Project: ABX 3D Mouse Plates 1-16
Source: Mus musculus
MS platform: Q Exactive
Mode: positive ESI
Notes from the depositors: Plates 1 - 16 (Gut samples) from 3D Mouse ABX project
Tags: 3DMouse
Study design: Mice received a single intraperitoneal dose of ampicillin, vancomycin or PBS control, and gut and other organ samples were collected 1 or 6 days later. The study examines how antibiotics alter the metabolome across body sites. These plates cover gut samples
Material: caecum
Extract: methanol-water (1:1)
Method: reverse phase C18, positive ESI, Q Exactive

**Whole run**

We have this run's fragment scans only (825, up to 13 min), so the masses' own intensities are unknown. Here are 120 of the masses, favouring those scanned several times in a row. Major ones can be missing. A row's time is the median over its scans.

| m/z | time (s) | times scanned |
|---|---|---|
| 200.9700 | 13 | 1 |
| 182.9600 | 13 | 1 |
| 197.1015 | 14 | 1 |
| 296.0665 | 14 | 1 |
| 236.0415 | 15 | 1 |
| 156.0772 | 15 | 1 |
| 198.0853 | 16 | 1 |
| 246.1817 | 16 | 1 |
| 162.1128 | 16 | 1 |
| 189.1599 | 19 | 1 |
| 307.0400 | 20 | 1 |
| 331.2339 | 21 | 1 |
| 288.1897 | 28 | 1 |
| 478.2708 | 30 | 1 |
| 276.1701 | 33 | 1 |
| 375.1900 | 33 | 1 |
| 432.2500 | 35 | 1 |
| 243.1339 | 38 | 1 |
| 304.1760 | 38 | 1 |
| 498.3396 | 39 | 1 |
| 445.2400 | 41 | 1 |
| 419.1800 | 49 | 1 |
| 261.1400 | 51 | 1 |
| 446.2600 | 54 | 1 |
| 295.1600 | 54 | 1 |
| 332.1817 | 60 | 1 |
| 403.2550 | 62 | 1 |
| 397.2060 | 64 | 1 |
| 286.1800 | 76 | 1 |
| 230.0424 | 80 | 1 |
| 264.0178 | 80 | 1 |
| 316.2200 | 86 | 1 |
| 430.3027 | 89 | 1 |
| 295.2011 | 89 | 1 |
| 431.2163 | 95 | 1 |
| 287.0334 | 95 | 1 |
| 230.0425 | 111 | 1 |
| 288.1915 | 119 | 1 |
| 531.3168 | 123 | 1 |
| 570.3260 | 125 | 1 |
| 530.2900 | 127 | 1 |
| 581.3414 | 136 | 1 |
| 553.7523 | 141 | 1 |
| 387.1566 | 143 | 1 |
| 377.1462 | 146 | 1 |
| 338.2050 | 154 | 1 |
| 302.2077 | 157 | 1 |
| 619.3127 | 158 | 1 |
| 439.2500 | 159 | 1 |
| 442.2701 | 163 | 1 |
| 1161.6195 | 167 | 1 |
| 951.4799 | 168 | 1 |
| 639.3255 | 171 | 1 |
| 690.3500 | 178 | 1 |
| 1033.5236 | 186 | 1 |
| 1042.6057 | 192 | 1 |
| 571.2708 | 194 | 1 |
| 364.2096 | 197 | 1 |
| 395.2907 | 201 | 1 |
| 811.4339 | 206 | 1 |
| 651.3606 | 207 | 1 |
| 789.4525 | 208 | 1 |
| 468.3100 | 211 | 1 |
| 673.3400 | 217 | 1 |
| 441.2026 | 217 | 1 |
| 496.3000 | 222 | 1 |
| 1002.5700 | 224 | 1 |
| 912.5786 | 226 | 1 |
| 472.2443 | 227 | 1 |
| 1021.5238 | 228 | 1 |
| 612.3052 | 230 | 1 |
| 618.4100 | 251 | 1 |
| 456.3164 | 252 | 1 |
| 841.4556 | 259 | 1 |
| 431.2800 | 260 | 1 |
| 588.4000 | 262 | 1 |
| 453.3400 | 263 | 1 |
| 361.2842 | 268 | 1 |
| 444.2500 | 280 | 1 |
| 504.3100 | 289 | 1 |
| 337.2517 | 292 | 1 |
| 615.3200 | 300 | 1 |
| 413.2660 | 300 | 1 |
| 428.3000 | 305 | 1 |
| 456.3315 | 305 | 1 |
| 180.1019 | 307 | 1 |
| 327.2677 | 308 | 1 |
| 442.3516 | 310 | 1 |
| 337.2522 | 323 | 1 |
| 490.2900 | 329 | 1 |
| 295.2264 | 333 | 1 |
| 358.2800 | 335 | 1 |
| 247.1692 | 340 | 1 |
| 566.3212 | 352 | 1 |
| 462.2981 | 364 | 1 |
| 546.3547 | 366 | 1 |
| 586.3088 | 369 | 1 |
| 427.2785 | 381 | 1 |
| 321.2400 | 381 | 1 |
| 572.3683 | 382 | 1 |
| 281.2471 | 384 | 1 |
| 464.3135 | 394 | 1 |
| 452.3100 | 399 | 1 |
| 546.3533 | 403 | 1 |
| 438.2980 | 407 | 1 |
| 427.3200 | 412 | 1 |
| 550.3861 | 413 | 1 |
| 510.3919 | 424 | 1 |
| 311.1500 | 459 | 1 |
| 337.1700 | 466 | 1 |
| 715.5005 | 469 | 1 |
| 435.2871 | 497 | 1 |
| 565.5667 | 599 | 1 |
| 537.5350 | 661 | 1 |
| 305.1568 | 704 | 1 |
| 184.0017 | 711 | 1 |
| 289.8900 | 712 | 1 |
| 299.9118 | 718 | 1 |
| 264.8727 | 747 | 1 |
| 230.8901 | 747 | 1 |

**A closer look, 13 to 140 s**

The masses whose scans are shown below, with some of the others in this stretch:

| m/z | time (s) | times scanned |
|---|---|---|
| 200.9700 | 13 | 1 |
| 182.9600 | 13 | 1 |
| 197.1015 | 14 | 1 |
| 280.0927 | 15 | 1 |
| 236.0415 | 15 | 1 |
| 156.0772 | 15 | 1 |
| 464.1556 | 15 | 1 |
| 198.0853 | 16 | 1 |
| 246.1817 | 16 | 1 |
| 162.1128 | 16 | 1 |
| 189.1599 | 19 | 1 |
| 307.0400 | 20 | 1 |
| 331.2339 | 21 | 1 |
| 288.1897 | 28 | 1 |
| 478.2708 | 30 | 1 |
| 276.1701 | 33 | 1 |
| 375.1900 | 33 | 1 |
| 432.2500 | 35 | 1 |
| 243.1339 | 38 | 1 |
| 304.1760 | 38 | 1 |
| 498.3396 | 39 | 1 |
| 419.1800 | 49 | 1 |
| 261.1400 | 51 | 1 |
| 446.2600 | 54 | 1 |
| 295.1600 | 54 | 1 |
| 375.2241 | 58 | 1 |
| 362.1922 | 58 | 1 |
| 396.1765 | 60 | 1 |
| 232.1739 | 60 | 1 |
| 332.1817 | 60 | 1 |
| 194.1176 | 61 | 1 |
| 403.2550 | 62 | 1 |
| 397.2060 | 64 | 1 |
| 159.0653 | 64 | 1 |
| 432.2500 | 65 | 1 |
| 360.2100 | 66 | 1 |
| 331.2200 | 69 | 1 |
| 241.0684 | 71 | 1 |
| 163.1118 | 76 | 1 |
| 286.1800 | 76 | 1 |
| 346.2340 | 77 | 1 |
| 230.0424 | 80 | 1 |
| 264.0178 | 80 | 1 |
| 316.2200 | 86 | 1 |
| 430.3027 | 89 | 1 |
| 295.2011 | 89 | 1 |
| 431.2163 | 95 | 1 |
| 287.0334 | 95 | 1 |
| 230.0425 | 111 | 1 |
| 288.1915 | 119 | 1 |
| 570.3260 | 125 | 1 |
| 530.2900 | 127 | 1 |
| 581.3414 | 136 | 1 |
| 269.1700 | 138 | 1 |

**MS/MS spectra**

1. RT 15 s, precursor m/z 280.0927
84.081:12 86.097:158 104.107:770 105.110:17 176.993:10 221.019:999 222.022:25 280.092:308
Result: Composition C8H20NNaO6P+; not identified further. Class: Glycerophospholipids.

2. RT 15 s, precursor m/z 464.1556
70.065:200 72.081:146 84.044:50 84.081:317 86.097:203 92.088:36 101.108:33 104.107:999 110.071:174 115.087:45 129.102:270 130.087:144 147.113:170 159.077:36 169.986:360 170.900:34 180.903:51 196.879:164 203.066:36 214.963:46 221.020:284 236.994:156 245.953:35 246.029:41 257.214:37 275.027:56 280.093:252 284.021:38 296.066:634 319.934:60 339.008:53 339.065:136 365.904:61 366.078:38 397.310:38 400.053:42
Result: By mass alone: 110.071 C5H8N3+, 104.107 C5H14NO+, 86.097 C5H12N+, 84.081 C5H10N+, 70.065 C4H8N+. No formula scored well. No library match.

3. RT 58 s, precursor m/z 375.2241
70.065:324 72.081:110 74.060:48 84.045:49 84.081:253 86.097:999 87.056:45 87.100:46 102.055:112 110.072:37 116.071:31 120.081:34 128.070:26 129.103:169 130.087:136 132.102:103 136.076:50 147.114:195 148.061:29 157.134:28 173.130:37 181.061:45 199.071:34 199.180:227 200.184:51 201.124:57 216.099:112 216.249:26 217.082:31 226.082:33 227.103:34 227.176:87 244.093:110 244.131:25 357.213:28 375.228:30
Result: Ion formula probably C16H31N4O6+.
Structure candidates for C16H30N4O6 [M+H]+, most likely first:
- isoleucylaspartyllysine, CCC(C)C(N)C(=O)NC(CC(=O)O)C(=O)NC(CCCCN)C(=O)O 0.09
- leucylaspartyllysine, CC(C)CC(N)C(=O)NC(CC(=O)O)C(=O)NC(CCCCN)C(=O)O 0.06
- aspartylisoleucyllysine, CCC(C)C(NC(=O)C(N)CC(=O)O)C(=O)NC(CCCCN)C(=O)O 0.03
- CCC(C)C(NC(=O)C(CO)NC=O)C(=O)NC(CCCCN)C(=O)O (in silico) 0.03
- something else 0.79

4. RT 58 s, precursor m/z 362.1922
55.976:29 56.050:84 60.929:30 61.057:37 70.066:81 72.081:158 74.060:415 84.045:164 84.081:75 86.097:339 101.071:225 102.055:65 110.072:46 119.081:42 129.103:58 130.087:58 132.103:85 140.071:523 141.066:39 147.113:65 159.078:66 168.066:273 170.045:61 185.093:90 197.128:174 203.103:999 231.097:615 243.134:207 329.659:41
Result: Ion C15H28N3O7+, likely [M+H]+ of C15H27N3O7; structure open. Class: Polypeptides.
Structure candidates for C15H27N3O7 [M+H]+, most likely first:
- Thr-Glu-Leu, CC(C)CC(NC(=O)C(CCC(=O)O)NC(=O)C(N)C(C)O)C(=O)O 0.25
- Thr-Glu-Ile, CCC(C)C(NC(=O)C(CCC(=O)O)NC(=O)C(N)C(C)O)C(=O)O 0.09
- something else 0.66

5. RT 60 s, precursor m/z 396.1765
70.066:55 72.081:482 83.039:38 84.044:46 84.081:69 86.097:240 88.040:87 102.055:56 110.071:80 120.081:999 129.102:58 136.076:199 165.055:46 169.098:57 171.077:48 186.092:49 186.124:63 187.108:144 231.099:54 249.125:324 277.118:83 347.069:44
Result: [M+H]+ of C18H25N3O7; a weak lead is Phe-Glu-Thr, CC(O)C(NC(=O)C(CCC(=O)O)NC(=O)C(N)Cc1ccccc1)C(=O)O or something close to it.
Structure candidates for C18H25N3O7 [M+H]+, most likely first:
- Phe-Glu-Thr, CC(O)C(NC(=O)C(CCC(=O)O)NC(=O)C(N)Cc1ccccc1)C(=O)O 0.40
- Glu-Phe-Thr, CC(O)C(NC(=O)C(Cc1ccccc1)NC(=O)C(N)CCC(=O)O)C(=O)O 0.20
- something else 0.40

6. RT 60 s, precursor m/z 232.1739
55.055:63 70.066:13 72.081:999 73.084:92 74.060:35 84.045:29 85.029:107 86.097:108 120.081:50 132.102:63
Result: Ion C11H23N2O3+, likely [M+H]+ of C11H22N2O3; structure open. Class: Carboxylic acids and derivatives. What was isolated is the M+1 isotope of that ion.

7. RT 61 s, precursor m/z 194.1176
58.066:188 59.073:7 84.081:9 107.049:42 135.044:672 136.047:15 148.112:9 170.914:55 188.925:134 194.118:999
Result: Mass differences fit C3H9N to 135.044. [M]+ of C11H16NO2; a weak lead is (4-carboxyphenyl)methyl-trimethylazanium, C[N+](C)(C)Cc1ccc(C(=O)O)cc1 or something close to it. Class: Benzene and substituted derivatives.
Structure candidates for C11H16NO2 [M]+, most likely first:
- (4-carboxyphenyl)methyl-trimethylazanium, C[N+](C)(C)Cc1ccc(C(=O)O)cc1 0.43
- (3-carboxyphenyl)methyl-trimethylazanium, C[N+](C)(C)Cc1cccc(C(=O)O)c1 0.03
- something else 0.54

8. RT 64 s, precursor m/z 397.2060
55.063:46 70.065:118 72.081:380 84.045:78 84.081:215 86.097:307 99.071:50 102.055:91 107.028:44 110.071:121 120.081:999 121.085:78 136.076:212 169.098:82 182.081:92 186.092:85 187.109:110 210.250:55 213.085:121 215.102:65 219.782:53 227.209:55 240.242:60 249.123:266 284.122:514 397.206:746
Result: Ion formula probably C16H30N4NaO6+. This scan alone may not settle the call.

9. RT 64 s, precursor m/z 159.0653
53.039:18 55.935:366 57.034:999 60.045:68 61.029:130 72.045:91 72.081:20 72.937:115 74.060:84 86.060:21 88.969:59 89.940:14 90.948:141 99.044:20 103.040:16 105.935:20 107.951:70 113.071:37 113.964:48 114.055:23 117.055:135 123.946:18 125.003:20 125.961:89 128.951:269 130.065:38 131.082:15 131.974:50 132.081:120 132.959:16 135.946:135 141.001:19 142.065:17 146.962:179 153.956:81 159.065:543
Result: Mass differences fit C2H2O to 117.055. Ion formula probably C7H11O4+.

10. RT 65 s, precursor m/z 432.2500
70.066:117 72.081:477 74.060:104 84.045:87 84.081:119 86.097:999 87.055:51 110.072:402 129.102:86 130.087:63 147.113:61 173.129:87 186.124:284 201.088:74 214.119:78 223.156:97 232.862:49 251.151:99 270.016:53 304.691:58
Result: By mass alone: 86.097 C5H12N+, 84.081 C5H10N+, 74.060 C3H8NO+, 72.081 C4H10N+, 70.066 C4H8N+. Formula candidates: C23H34N3O5+, score 0.14. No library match.

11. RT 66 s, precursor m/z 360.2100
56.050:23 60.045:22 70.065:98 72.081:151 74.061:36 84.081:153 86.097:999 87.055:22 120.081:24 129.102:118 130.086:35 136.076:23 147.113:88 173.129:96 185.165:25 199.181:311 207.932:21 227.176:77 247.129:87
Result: By mass alone: 129.102 C6H13N2O+, 86.097 C5H12N+, 84.081 C5H10N+, 72.081 C4H10N+, 70.065 C4H8N+. No formula scored well. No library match.

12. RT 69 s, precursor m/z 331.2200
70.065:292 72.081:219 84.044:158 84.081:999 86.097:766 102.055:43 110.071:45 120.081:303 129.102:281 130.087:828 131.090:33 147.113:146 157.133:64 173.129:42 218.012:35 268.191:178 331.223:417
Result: By mass alone: 130.087 C6H12NO2+, 120.081 C8H10N+, 86.097 C5H12N+, 84.081 C5H10N+, 70.065 C4H8N+. No formula scored well. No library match.

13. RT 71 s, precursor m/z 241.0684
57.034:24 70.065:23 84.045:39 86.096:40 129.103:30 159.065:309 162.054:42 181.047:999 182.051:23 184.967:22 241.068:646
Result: Mass differences fit C2H4O2 to 181.047. [M+Na]+ of C9H14O6; best candidate, uncertain: triacetin, CC(=O)OCC(COC(C)=O)OC(C)=O. Class: Glycerolipids.
Structure candidates for C9H14O6 [M+Na]+, most likely first:
- triacetin, CC(=O)OCC(COC(C)=O)OC(C)=O 0.69
- something else 0.31

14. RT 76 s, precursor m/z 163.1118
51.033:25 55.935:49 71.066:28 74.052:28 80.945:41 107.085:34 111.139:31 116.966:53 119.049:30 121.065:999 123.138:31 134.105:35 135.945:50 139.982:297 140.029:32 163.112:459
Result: Mass differences fit C3H6 to 121.065. Ion C11H15O+, likely [M+H]+ of C11H14O; structure open.
Structure candidates for C11H14O [M+H]+, most likely first:
- 4'-Isopropylacetophenone, CC(=O)c1ccc(C(C)C)cc1 0.44
- something else 0.56

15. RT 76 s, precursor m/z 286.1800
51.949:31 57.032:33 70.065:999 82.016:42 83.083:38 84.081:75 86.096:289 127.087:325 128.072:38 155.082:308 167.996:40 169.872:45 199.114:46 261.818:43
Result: By mass alone: 86.096 C5H12N+, 84.081 C5H10N+, 70.065 C4H8N+. No formula scored well. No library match.

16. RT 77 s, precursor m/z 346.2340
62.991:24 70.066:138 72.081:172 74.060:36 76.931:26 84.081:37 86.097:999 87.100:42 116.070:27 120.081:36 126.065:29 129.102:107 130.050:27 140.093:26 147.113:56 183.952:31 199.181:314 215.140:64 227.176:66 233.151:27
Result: [M+H]+ of C16H31N3O5; a weak lead is Leu-Leu-Thr, CC(C)CC(N)C(=O)NC(CC(C)C)C(=O)NC(C(=O)O)C(C)O or something close to it. Class: Polypeptides.

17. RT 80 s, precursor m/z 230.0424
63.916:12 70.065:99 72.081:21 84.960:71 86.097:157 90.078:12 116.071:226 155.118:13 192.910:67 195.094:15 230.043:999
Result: Ion formula probably C10H9NNaO4+. Another ion of the same compound would help confirm this.

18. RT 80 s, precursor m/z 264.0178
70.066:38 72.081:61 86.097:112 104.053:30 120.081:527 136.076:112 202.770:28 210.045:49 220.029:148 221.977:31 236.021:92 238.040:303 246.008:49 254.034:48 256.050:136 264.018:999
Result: Mass differences fit CO2 to 220.029. By mass alone: 70.066 C4H8N+. No formula scored well. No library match.

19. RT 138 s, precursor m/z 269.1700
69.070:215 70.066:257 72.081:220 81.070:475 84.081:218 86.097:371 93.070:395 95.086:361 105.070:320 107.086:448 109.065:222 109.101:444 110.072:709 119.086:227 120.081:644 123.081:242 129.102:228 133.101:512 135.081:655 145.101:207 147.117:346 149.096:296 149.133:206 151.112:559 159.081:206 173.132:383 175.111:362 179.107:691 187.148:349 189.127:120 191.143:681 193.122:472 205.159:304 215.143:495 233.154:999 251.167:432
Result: By mass alone: 135.081 C9H11O+, 133.101 C10H13+, 120.081 C8H10N+, 107.086 C8H11+, 81.070 C6H9+. No formula scored well. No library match.

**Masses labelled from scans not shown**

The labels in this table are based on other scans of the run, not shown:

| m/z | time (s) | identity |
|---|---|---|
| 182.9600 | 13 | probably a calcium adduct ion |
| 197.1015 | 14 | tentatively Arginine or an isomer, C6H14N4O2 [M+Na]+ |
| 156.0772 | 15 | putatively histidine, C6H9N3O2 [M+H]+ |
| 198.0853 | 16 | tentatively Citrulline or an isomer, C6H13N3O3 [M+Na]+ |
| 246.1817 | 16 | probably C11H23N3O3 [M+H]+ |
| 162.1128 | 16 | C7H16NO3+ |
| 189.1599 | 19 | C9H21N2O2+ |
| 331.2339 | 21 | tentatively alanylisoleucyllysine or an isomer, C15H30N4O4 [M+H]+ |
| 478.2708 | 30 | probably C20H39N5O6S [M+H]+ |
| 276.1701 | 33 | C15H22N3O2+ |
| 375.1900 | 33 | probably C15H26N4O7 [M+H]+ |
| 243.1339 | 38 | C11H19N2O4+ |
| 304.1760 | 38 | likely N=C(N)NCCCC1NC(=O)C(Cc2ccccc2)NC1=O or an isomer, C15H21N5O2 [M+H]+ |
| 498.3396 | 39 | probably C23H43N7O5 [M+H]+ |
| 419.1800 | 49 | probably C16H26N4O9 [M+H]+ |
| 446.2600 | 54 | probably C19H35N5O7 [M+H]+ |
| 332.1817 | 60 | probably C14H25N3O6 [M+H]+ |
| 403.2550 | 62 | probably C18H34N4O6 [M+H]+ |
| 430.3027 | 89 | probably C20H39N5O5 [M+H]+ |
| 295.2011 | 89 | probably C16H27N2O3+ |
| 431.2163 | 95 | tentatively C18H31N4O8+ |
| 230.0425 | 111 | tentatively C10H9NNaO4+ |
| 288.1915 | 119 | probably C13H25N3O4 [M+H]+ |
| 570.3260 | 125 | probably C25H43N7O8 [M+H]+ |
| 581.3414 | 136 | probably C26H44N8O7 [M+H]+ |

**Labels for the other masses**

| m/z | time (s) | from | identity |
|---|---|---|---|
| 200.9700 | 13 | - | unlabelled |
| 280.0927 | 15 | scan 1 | C8H20NNaO6P+ |
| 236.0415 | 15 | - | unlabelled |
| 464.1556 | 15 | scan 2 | unlabelled |
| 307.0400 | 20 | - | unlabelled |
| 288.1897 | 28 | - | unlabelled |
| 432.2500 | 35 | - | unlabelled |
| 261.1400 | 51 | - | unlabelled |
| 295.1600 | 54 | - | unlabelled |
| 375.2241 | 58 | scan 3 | tentatively C16H31N4O6+ |
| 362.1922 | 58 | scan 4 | probably C15H27N3O7 [M+H]+ |
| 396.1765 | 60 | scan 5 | tentatively Phe-Glu-Thr or an isomer, C18H25N3O7 [M+H]+ |
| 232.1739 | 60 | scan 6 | perhaps an isotope peak of C11H23N2O3+ |
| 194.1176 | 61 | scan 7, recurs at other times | tentatively (4-carboxyphenyl)methyl-trimethylazanium or an isomer, C11H16NO2 [M]+, usually a lab contaminant (perhaps background, or a peak's tail) |
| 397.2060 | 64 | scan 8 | tentatively C16H30N4NaO6+ |
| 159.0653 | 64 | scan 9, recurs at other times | tentatively C7H11O4+ (perhaps background, or a peak's tail) |
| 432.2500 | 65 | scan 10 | unlabelled |
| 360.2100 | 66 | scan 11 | unlabelled |
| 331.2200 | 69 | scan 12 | unlabelled |
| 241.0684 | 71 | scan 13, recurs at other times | tentatively triacetin, C9H14O6 [M+Na]+ (perhaps background, or a peak's tail) |
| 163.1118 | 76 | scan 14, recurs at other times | probably C11H14O [M+H]+ (perhaps background, or a peak's tail) |
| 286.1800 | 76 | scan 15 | unlabelled |
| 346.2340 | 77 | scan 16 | tentatively Leu-Leu-Thr or an isomer, C16H31N3O5 [M+H]+ |
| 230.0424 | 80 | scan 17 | tentatively C10H9NNaO4+ |
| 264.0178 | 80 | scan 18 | unlabelled |
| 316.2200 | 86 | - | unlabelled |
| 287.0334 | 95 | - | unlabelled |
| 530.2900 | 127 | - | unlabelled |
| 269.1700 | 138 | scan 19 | unlabelled |